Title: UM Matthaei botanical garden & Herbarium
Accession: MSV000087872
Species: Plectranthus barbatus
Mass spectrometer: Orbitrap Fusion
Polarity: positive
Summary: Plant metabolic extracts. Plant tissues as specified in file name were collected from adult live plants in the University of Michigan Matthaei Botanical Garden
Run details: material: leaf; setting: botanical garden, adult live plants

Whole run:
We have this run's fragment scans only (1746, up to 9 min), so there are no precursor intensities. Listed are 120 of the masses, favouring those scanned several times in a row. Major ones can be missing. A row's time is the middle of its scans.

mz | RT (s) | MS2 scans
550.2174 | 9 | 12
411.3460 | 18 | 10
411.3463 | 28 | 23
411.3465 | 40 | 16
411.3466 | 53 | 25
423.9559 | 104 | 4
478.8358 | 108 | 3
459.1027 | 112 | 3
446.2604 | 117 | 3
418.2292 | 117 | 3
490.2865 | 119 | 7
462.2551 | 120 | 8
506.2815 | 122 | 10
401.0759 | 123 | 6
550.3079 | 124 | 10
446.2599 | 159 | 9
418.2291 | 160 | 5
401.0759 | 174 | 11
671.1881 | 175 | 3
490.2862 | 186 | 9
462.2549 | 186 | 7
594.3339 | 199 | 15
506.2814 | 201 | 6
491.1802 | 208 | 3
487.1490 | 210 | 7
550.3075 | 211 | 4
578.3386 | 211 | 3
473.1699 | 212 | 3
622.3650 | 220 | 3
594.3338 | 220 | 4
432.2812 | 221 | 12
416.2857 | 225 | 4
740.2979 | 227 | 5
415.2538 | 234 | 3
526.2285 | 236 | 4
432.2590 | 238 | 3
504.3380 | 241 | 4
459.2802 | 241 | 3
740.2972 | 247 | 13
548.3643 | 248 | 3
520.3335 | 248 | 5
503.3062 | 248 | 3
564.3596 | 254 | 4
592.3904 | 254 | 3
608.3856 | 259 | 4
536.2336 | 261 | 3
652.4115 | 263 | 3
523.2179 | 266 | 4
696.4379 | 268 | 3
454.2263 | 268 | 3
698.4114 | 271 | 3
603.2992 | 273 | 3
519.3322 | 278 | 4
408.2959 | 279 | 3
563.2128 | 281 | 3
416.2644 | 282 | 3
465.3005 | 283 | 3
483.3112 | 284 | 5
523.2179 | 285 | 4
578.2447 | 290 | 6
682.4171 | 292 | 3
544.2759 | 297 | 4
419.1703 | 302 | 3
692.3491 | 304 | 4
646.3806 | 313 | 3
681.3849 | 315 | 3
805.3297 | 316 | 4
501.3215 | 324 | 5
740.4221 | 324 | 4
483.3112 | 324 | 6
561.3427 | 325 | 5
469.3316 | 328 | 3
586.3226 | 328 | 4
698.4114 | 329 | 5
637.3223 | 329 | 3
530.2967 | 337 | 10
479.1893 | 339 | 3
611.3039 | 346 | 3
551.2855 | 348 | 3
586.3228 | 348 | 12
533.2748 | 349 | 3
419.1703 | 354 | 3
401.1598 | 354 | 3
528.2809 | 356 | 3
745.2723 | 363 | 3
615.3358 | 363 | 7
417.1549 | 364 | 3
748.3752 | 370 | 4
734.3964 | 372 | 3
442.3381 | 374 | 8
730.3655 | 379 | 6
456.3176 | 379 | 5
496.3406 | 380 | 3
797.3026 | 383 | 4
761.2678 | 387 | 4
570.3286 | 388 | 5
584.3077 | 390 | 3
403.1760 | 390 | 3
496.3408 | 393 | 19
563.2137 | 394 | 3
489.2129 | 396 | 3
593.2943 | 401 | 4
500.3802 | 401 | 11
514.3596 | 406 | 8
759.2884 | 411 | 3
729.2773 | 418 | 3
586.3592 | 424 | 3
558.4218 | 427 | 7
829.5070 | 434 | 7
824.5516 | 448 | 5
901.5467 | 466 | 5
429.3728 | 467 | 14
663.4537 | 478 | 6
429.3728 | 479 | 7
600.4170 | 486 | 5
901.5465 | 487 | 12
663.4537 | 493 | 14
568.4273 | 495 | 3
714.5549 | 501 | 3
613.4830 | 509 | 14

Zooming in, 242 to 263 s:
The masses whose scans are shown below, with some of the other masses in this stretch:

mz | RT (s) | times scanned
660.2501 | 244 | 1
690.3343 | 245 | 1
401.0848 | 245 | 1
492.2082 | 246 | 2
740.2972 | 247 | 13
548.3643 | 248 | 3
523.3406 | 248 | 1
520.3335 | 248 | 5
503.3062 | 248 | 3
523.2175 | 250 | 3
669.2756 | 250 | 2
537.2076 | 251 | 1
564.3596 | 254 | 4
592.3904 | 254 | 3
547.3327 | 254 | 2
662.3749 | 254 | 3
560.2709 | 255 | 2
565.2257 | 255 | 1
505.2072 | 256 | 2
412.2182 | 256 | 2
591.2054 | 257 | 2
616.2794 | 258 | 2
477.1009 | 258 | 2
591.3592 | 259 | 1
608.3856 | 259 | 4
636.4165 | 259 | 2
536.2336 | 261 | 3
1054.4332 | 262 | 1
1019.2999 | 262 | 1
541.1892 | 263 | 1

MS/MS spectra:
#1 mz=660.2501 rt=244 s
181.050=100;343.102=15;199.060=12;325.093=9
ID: Ion C29H42NO16+, likely [M+NH4]+ of C29H38O16; structure open. Class: Tannins.
Peaks: m/z 181.050 C9H9O4+; m/z 199.060 C9H11O5+; m/z 325.093 C15H17O8+; m/z 343.102 C15H19O9+

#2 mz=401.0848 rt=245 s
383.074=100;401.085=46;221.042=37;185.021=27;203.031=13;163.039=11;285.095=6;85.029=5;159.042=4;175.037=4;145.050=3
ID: Best ion formula, uncertain: C18H18NaO9+.
Peaks: m/z 85.029 C4H5O2+; m/z 163.039 C9H7O3+; m/z 185.021 C9H6NaO3+; m/z 203.031 C9H8NaO4+; m/z 221.042 C9H10NaO5+; m/z 383.074 C18H16NaO8+ (loss of H2O); m/z 401.085 precursor

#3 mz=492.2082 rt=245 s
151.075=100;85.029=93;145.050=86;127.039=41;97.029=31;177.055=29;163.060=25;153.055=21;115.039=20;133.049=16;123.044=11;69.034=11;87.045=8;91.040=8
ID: Likely C=CCc1ccc(OC2OC(COC3OC(CO)C(O)C(O)C3O)C(O)C(O)C2O)c(O)c1 or a close isomer (C21H30O12, [M+NH4]+). Class: Organooxygen compounds.
Peaks: m/z 69.034 C4H5O+; m/z 85.029 C4H5O2+; m/z 87.045 C4H7O2+; m/z 91.040 C3H7O3+; m/z 97.029 C5H5O2+; m/z 115.039 C5H7O3+; m/z 123.044 C7H7O2+; m/z 127.039 C6H7O3+; m/z 133.049 C5H9O4+; m/z 145.050 C6H9O4+; m/z 151.075 C9H11O2+; m/z 153.055 C8H9O3+; m/z 163.060 C6H11O5+; m/z 177.055 C10H9O3+

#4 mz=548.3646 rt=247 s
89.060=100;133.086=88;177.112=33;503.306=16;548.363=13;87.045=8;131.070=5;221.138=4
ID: Ion C24H54NO12+, likely [M+NH4]+ of C24H50O12; structure open. Class: Organooxygen compounds.
Peaks: m/z 87.045 C4H7O2+; m/z 89.060 C4H9O2+; m/z 131.070 C6H11O3+; m/z 133.086 C6H13O3+; m/z 177.112 C8H17O4+; m/z 221.138 C10H21O5+; m/z 503.306 C22H47O12+ (loss of C2H7N); m/z 548.363 precursor
Candidates for C24H50O12 [M+NH4]+, with the chance of each: CCOCCOCCOCCOCCOCCOCCOCCOCCOCCOCCOCCO (in silico) (13%); other (87%)

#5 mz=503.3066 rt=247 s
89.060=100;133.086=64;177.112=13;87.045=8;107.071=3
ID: [M+H]+ of undecaethylene glycol (C22H46O12); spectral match. OCCOCCOCCOCCOCCOCCOCCOCCOCCOCCOCCO. (Organic oxygen compounds / Organooxygen compounds).
Peaks: m/z 87.045 C4H7O2+; m/z 89.060 C4H9O2+ (piece *CCOCCO); m/z 107.071 C4H11O3+ (piece *OCCOCCO); m/z 133.086 C6H13O3+ (piece *CCOCCOCCO); m/z 177.112 C8H17O4+ (piece *CCOCCOCCOCCO)

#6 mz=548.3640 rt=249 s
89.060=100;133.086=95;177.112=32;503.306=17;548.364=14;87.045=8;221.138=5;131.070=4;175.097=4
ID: Ion C24H54NO12+, likely [M+NH4]+ of C24H50O12; structure open. Class: Organooxygen compounds.
Peaks: m/z 87.045 C4H7O2+; m/z 89.060 C4H9O2+; m/z 131.070 C6H11O3+; m/z 133.086 C6H13O3+; m/z 177.112 C8H17O4+; m/z 221.138 C10H21O5+; m/z 503.306 C22H47O12+ (loss of C2H7N); m/z 548.364 precursor
Candidates for C24H50O12 [M+NH4]+, with the chance of each: CCOCCOCCOCCOCCOCCOCCOCCOCCOCCOCCOCCO (in silico) (13%); other (87%)

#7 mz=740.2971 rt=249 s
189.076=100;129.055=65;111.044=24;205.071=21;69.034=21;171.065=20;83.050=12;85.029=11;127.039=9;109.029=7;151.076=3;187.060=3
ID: Ion C31H50NO19+, likely [M+NH4]+ of C31H46O19; structure open.
Peaks: m/z 69.034 C4H5O+; m/z 83.050 C5H7O+; m/z 85.029 C4H5O2+; m/z 109.029 C6H5O2+; m/z 111.044 C6H7O2+; m/z 127.039 C6H7O3+; m/z 129.055 C6H9O3+; m/z 171.065 C8H11O4+; m/z 189.076 C8H13O5+; m/z 205.071 C8H13O6+

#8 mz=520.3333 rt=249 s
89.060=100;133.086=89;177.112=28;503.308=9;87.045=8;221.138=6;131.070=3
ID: Comes out with scan 5, and together they fit one molecule, C22H46O12, as [M+H]+ there and [M+NH4]+ here. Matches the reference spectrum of undecaethylene glycol. Formula C22H46O12, ion [M+NH4]+, structure OCCOCCOCCOCCOCCOCCOCCOCCOCCOCCOCCO. (Organooxygen compounds).
Peaks: m/z 87.045 C4H7O2+; m/z 89.060 C4H9O2+ (piece *CCOCCO); m/z 131.070 C6H11O3+; m/z 133.086 C6H13O3+ (piece *CCOCCOCCO); m/z 177.112 C8H17O4+ (piece *CCOCCOCCOCCO); m/z 221.138 C10H21O5+ (piece *CCOCCOCCOCCOCCO); m/z 503.308 C22H47O12+ (loss of NH3)

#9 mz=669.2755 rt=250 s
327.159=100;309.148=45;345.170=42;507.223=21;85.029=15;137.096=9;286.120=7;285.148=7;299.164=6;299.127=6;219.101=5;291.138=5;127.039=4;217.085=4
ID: Composition C32H45O15+; not identified further.
Peaks: m/z 85.029 C4H5O2+; m/z 127.039 C6H7O3+; m/z 137.096 C9H13O+; m/z 219.101 C13H15O3+; m/z 285.148 C18H21O3+; m/z 291.138 C20H19O2+; m/z 299.127 C18H19O4+; m/z 299.164 C19H23O3+; m/z 309.148 C20H21O3+; m/z 327.159 C20H23O4+; m/z 345.170 C20H25O5+; m/z 507.223 C26H35O10+

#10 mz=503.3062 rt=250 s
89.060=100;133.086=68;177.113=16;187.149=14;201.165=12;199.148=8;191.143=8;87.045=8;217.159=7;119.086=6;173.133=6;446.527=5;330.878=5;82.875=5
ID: Likely undecaethylene glycol, OCCOCCOCCOCCOCCOCCOCCOCCOCCOCCOCCO (C22H46O12, [M+H]+). Class: Organooxygen compounds.
Peaks: m/z 87.045 C4H7O2+; m/z 89.060 C4H9O2+ (piece *CCOCCO); m/z 119.086 C9H11+; m/z 133.086 C6H13O3+ (piece *CCOCCOCCO); m/z 173.133 C13H17+; m/z 177.113 C8H17O4+ (piece *CCOCCOCCOCCO); m/z 187.149 C14H19+; m/z 191.143 C13H19O+; m/z 199.148 C15H19+; m/z 201.165 C15H21+; m/z 217.159 C15H21O+
Candidates for C22H46O12 [M+H]+, with the chance of each: undecaethylene glycol, OCCOCCOCCOCCOCCOCCOCCOCCOCCOCCOCCO (82%); other (18%)

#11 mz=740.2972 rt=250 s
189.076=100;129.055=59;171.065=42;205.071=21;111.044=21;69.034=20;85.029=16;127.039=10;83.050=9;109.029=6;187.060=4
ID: Ion C31H50NO19+, likely [M+NH4]+ of C31H46O19; structure open.
Peaks: m/z 69.034 C4H5O+; m/z 83.050 C5H7O+; m/z 85.029 C4H5O2+; m/z 109.029 C6H5O2+; m/z 111.044 C6H7O2+; m/z 127.039 C6H7O3+; m/z 129.055 C6H9O3+; m/z 171.065 C8H11O4+; m/z 189.076 C8H13O5+; m/z 205.071 C8H13O6+

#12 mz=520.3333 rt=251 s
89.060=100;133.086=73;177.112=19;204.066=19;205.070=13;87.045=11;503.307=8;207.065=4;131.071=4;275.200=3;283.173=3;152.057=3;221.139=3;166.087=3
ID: Comes out with scan 5, and together they fit one molecule, C22H46O12, as [M+H]+ there and [M+NH4]+ here. [M+NH4]+ of C22H46O12. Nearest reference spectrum undecaethylene glycol, OCCOCCOCCOCCOCCOCCOCCOCCOCCOCCOCCO; the fit is partial, so an isomer is as likely. (Organooxygen compounds).
Peaks: m/z 87.045 C4H7O2+; m/z 89.060 C4H9O2+; m/z 131.071 C6H11O3+; m/z 133.086 C6H13O3+; m/z 177.112 C8H17O4+; m/z 221.139 C10H21O5+; m/z 503.307 C22H47O12+ (loss of NH3)

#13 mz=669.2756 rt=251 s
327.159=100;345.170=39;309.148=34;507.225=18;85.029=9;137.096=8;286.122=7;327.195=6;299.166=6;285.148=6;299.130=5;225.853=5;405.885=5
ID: Composition C32H45O15+; not identified further.
Peaks: m/z 85.029 C4H5O2+; m/z 137.096 C9H13O+; m/z 285.148 C18H21O3+; m/z 299.166 C19H23O3+; m/z 327.159 C20H23O4+; m/z 327.195 C21H27O3+; m/z 345.170 C20H25O5+

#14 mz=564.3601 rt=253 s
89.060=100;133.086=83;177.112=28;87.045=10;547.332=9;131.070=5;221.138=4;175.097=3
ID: Level 2: dodecaethylene glycol | C24H50O13 | [M+NH4]+ | OCCOCCOCCOCCOCCOCCOCCOCCOCCOCCOCCOCCO Stereochemistry is not determined. Belongs to Organic oxygen compounds > Organooxygen compounds.
Peaks: m/z 87.045 C4H7O2+; m/z 89.060 C4H9O2+ (piece *CCOCCO); m/z 131.070 C6H11O3+; m/z 133.086 C6H13O3+ (piece *CCOCCOCCO); m/z 175.097 C8H15O4+; m/z 177.112 C8H17O4+ (piece *CCOCCOCCOCCO); m/z 221.138 C10H21O5+ (piece *CCOCCOCCOCCOCCO); m/z 547.332 C24H51O13+ (loss of NH3)

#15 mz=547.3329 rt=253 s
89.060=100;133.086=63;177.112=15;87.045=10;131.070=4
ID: Appears at about the same time as scan 14, and the two masses fit one molecule, C24H50O13, as [M+NH4]+ there and [M+H]+ here. Likely dodecaethylene glycol, OCCOCCOCCOCCOCCOCCOCCOCCOCCOCCOCCOCCO (C24H50O13, [M+H]+). Class: Organooxygen compounds.
Peaks: m/z 87.045 C4H7O2+; m/z 89.060 C4H9O2+ (piece *CCOCCO); m/z 133.086 C6H13O3+ (piece *CCOCCOCCO); m/z 177.112 C8H17O4+ (piece *CCOCCOCCOCCO)
Candidates for C24H50O13 [M+H]+, with the chance of each: dodecaethylene glycol, OCCOCCOCCOCCOCCOCCOCCOCCOCCOCCOCCOCCO (84%); other (16%)

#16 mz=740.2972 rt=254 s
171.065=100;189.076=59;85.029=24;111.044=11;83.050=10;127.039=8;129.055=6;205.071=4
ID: Ion C31H50NO19+, likely [M+NH4]+ of C31H46O19; structure open.
Peaks: m/z 83.050 C5H7O+; m/z 85.029 C4H5O2+; m/z 111.044 C6H7O2+; m/z 127.039 C6H7O3+; m/z 129.055 C6H9O3+; m/z 171.065 C8H11O4+; m/z 189.076 C8H13O5+; m/z 205.071 C8H13O6+

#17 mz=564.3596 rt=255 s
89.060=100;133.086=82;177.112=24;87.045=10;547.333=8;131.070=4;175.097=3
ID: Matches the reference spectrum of dodecaethylene glycol. Formula C24H50O13, ion [M+NH4]+, structure OCCOCCOCCOCCOCCOCCOCCOCCOCCOCCOCCOCCO. Belongs to Organooxygen compounds.
Peaks: m/z 87.045 C4H7O2+; m/z 89.060 C4H9O2+ (piece *CCOCCO); m/z 131.070 C6H11O3+; m/z 133.086 C6H13O3+ (piece *CCOCCOCCO); m/z 175.097 C8H15O4+; m/z 177.112 C8H17O4+ (piece *CCOCCOCCOCCO); m/z 547.333 C24H51O13+ (loss of NH3)

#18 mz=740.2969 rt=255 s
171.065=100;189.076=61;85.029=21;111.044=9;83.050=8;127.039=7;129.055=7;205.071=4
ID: Ion C31H50NO19+, likely [M+NH4]+ of C31H46O19; structure open.
Peaks: m/z 83.050 C5H7O+; m/z 85.029 C4H5O2+; m/z 111.044 C6H7O2+; m/z 127.039 C6H7O3+; m/z 129.055 C6H9O3+; m/z 171.065 C8H11O4+; m/z 189.076 C8H13O5+; m/z 205.071 C8H13O6+

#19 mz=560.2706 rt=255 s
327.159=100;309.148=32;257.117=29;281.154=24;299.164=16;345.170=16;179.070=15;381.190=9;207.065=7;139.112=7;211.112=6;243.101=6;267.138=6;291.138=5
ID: Ion C26H42NO12+, likely [M+NH4]+ of C26H38O12; structure open. Some main peaks are unassigned, so the spectrum may be mixed.

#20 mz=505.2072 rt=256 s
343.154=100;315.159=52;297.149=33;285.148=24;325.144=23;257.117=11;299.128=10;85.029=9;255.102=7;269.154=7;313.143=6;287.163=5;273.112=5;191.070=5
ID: Composition C26H33O10+; not identified further.
Peaks: m/z 85.029 C4H5O2+; m/z 191.070 C11H11O3+; m/z 255.102 C16H15O3+; m/z 257.117 C16H17O3+; m/z 269.154 C18H21O2+; m/z 273.112 C16H17O4+; m/z 285.148 C18H21O3+; m/z 287.163 C18H23O3+; m/z 297.149 C19H21O3+; m/z 299.128 C18H19O4+; m/z 313.143 C19H21O4+; m/z 315.159 C19H23O4+; m/z 325.144 C20H21O4+; m/z 343.154 C20H23O5+

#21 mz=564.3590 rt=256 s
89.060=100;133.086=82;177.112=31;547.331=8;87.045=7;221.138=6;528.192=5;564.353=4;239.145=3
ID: Formula C24H50O13, ion [M+NH4]+. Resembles dodecaethylene glycol (OCCOCCOCCOCCOCCOCCOCCOCCOCCOCCOCCOCCO) but not peak for peak; possibly an isomer. Class: Organic oxygen compounds > Organooxygen compounds.
Peaks: m/z 87.045 C4H7O2+; m/z 89.060 C4H9O2+; m/z 133.086 C6H13O3+; m/z 177.112 C8H17O4+; m/z 221.138 C10H21O5+; m/z 547.331 C24H51O13+ (loss of NH3); m/z 564.353 precursor

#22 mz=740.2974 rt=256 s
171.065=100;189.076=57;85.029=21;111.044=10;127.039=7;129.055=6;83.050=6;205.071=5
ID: Ion C31H50NO19+, likely [M+NH4]+ of C31H46O19; structure open.
Peaks: m/z 83.050 C5H7O+; m/z 85.029 C4H5O2+; m/z 111.044 C6H7O2+; m/z 127.039 C6H7O3+; m/z 129.055 C6H9O3+; m/z 171.065 C8H11O4+; m/z 189.076 C8H13O5+; m/z 205.071 C8H13O6+

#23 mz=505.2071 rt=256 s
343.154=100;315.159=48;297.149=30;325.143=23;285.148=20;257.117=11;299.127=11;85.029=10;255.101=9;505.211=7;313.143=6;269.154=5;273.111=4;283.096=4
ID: Composition C26H33O10+; not identified further.
Peaks: m/z 85.029 C4H5O2+; m/z 257.117 C16H17O3+; m/z 269.154 C18H21O2+; m/z 283.096 C17H15O4+; m/z 285.148 C18H21O3+; m/z 297.149 C19H21O3+; m/z 299.127 C18H19O4+; m/z 313.143 C19H21O4+; m/z 315.159 C19H23O4+; m/z 325.143 C20H21O4+; m/z 343.154 C20H23O5+; m/z 505.211 precursor

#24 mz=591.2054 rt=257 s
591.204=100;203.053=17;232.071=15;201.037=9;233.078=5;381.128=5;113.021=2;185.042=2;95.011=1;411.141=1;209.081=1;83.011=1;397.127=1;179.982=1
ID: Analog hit: a known compound | COc1ccc(C(OC2OC(CO)C(O)C(O)C2O)C(CO)Oc2ccc(C=CCO)cc2OC)cc1O | [M+Na]+ | delta +30.0106 | +CH2O. Likely C27H36O13, observed as [M+Na]+. The link is tentative.
Peaks: m/z 113.021 C3H6NaO3+; m/z 185.042 C6H10NaO5+; m/z 201.037 C6H10NaO6+; m/z 203.053 C6H12NaO6+; m/z 209.081 C11H13O4+; m/z 232.071 C11H13NaO4+•; m/z 411.141 C21H24NaO7+; m/z 591.204 precursor

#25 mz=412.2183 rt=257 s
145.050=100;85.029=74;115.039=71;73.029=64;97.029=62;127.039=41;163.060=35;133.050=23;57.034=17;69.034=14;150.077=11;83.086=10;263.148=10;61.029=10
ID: Level 2: 3-Hexenylvicianoside | C17H30O10 | [M+NH4]+ | CCC=CCCOC1OC(COC2OCC(O)C(O)C2O)C(O)C(O)C1O No standard was run, so an isomer is possible. (Lipids and lipid-like molecules > Fatty Acyls).
Peaks: m/z 57.034 C3H5O+; m/z 61.029 C2H5O2+; m/z 69.034 C4H5O+; m/z 73.029 C3H5O2+; m/z 83.086 C6H11+; m/z 85.029 C4H5O2+; m/z 97.029 C5H5O2+; m/z 115.039 C5H7O3+; m/z 127.039 C6H7O3+; m/z 133.050 C5H9O4+; m/z 145.050 C6H9O4+; m/z 150.077 C5H12NO4+; m/z 163.060 C6H11O5+; m/z 263.148 C12H23O6+

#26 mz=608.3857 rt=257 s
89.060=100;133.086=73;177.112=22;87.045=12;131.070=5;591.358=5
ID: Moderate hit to HO-PEG13-OH, O(CCOCCOCCO)CCOCCOCCOCCOCCOCCOCCOCCOCCOCCO; C26H54O14 as [M+NH4]+. The formula is firmer than the structure.
Peaks: m/z 87.045 C4H7O2+; m/z 89.060 C4H9O2+; m/z 133.086 C6H13O3+; m/z 177.112 C8H17O4+

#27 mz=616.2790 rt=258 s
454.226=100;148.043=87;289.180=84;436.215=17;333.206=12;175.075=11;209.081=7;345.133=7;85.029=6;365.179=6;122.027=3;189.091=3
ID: Neutral losses: C6H10O5 to 454.226, C6H12O6 to 436.215. Small ions: 85.029 C4H5O2+. Formula: undetermined. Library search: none.

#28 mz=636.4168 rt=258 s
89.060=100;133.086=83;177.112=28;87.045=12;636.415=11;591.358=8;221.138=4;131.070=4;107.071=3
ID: Ion C28H62NO14+, likely [M+NH4]+ of C28H58O14; structure open. Class: Organooxygen compounds.
Peaks: m/z 87.045 C4H7O2+; m/z 89.060 C4H9O2+; m/z 131.070 C6H11O3+; m/z 133.086 C6H13O3+; m/z 177.112 C8H17O4+; m/z 221.138 C10H21O5+; m/z 591.358 C26H55O14+ (loss of C2H7N); m/z 636.415 precursor
Candidates for C28H58O14 [M+NH4]+, with the chance of each: CCOCCOCCOCCOCCOCCOCCOCCOCCOCCOCCOCCOCCOCCO (19%); OCCOCCOCCOCCOCCOCCOCCCCOCCOCCOCCOCCOCCOCCO (in silico) (13%); other (68%)

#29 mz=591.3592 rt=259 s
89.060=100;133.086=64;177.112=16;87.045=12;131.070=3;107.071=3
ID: Elutes with scan 26, and together they fit one molecule, C26H54O14, as [M+NH4]+ there and [M+H]+ here. Neutral formula C26H54O14 ([M+H]+); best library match HO-PEG13-OH, SMILES C(COCCOCCOCCOCCOCCOCCOCCOCCOCCOCCOCCO)OCCO.
Peaks: m/z 87.045 C4H7O2+; m/z 89.060 C4H9O2+ (piece *CCOCCO); m/z 131.070 C6H11O3+; m/z 133.086 C6H13O3+ (piece *CCOCCOCCO); m/z 177.112 C8H17O4+ (piece *CCOCCOCCOCCO)

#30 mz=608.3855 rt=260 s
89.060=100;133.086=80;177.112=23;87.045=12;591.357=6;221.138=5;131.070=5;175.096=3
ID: Appears at about the same time as scan 29, and together they fit one molecule, C26H54O14, as [M+H]+ there and [M+NH4]+ here. [M+NH4]+ of C26H54O14. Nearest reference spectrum HO-PEG13-OH, OCCOCCOCCOCCOCCOCCOCCOCCOCCOCCOCCOCCOCCO; the fit is partial, so an isomer is as likely.
Peaks: m/z 87.045 C4H7O2+; m/z 89.060 C4H9O2+; m/z 133.086 C6H13O3+; m/z 177.112 C8H17O4+; m/z 221.138 C10H21O5+

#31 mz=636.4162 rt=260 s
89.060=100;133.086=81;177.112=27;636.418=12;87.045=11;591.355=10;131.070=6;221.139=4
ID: Ion C28H62NO14+, likely [M+NH4]+ of C28H58O14; structure open. Class: Organooxygen compounds.
Peaks: m/z 87.045 C4H7O2+; m/z 89.060 C4H9O2+; m/z 131.070 C6H11O3+; m/z 133.086 C6H13O3+; m/z 177.112 C8H17O4+; m/z 221.139 C10H21O5+; m/z 636.418 precursor
Candidates for C28H58O14 [M+NH4]+, with the chance of each: CCOCCOCCOCCOCCOCCOCCOCCOCCOCCOCCOCCOCCOCCO (19%); OCCOCCOCCOCCOCCOCCOCCCCOCCOCCOCCOCCOCCOCCO (in silico) (13%); other (68%)

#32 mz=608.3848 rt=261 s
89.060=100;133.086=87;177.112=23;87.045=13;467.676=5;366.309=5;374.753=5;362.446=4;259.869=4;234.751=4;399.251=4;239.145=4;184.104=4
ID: Elutes with scan 29, and together they fit one molecule, C26H54O14, as [M+H]+ there and [M+NH4]+ here. [M+NH4]+ of C26H54O14: HO-PEG13-OH, OCCOCCOCCOCCOCCOCCOCCOCCOCCOCCOCCOCCOCCO. Class: Organooxygen compounds.
Peaks: m/z 87.045 C4H7O2+; m/z 89.060 C4H9O2+ (piece *CCOCCO); m/z 133.086 C6H13O3+ (piece *CCOCCOCCO); m/z 177.112 C8H17O4+ (piece *CCOCCOCCOCCO)
Candidates for C26H54O14 [M+NH4]+, with the chance of each: HO-PEG13-OH, OCCOCCOCCOCCOCCOCCOCCOCCOCCOCCOCCOCCOCCO (95%); other (5%)

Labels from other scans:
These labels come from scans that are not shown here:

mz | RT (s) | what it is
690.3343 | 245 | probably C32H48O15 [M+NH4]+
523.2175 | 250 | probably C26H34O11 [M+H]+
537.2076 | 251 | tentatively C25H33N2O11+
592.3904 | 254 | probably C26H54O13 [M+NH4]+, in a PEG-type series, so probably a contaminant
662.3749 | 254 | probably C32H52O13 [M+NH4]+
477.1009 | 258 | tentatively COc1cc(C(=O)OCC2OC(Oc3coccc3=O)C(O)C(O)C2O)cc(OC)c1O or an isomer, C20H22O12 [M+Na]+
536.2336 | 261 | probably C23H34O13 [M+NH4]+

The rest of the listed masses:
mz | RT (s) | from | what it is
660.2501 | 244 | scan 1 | probably C29H38O16 [M+NH4]+
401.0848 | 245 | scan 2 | tentatively C18H18NaO9+
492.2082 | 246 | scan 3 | likely C=CCc1ccc(OC2OC(COC3OC(CO)C(O)C(O)C3O)C(O)C(O)C2O)c(O)c1 or an isomer, C21H30O12 [M+NH4]+
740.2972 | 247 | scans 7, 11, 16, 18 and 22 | probably C31H46O19 [M+NH4]+
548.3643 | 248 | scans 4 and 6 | probably C24H50O12 [M+NH4]+, in a PEG-type series, so probably a contaminant
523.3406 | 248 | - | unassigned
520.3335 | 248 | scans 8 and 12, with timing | probably [M+NH4]+ of the molecule that gives 503.3062 (putatively undecaethylene glycol), usually a lab contaminant
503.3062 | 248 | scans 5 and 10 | putatively undecaethylene glycol, C22H46O12 [M+H]+, usually a lab contaminant
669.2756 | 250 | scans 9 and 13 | C32H45O15+
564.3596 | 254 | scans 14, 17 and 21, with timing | probably [M+NH4]+ of the molecule that gives 547.3327 (likely dodecaethylene glycol), usually a lab contaminant
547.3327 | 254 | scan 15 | likely dodecaethylene glycol, C24H50O13 [M+H]+, usually a lab contaminant
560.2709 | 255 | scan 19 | probably C26H38O12 [M+NH4]+ (the spectrum may be mixed)
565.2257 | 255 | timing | probably [M+Na]+ of the molecule that gives 560.2709 (C26H38O12)
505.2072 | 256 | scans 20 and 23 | C26H33O10+
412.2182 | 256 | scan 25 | putatively 3-Hexenylvicianoside or an isomer, C17H30O10 [M+NH4]+
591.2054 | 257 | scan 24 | probably C27H36O13 [M+Na]+
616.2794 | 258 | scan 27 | unassigned
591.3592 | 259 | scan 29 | putatively HO-PEG13-OH, C26H54O14 [M+H]+, usually a lab contaminant
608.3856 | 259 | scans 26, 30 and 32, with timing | probably [M+NH4]+ of the molecule that gives 591.3592 (putatively HO-PEG13-OH), usually a lab contaminant
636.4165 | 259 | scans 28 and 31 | probably C28H58O14 [M+NH4]+, in a PEG-type series, so probably a contaminant
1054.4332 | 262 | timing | probably [2M+NH4]+ of the molecule that gives 536.2336 (C23H34O13)
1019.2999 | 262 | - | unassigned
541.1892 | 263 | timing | probably [M+Na]+ of the molecule that gives 536.2336 (C23H34O13)

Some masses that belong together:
- At 248 s, 2 masses probably come from one molecule, putatively undecaethylene glycol (C22H46O12), usually a lab contaminant: 503.3062 [M+H]+ and 520.3335 [M+NH4]+.
- At 254 s, 2 masses probably come from one molecule, likely dodecaethylene glycol (C24H50O13), usually a lab contaminant: 547.3327 [M+H]+ and 564.3596 [M+NH4]+.
- At 255 s, 2 masses probably come from one molecule, C26H38O12: 560.2709 [M+NH4]+ and 565.2257 [M+Na]+.
- At 259 s, 2 masses probably come from one molecule, putatively HO-PEG13-OH (C26H54O14), usually a lab contaminant: 591.3592 [M+H]+ and 608.3856 [M+NH4]+.
- At 261 s, 3 masses probably come from one molecule, C23H34O13: 536.2336 [M+NH4]+, 541.1892 [M+Na]+ and 1054.4332 [2M+NH4]+.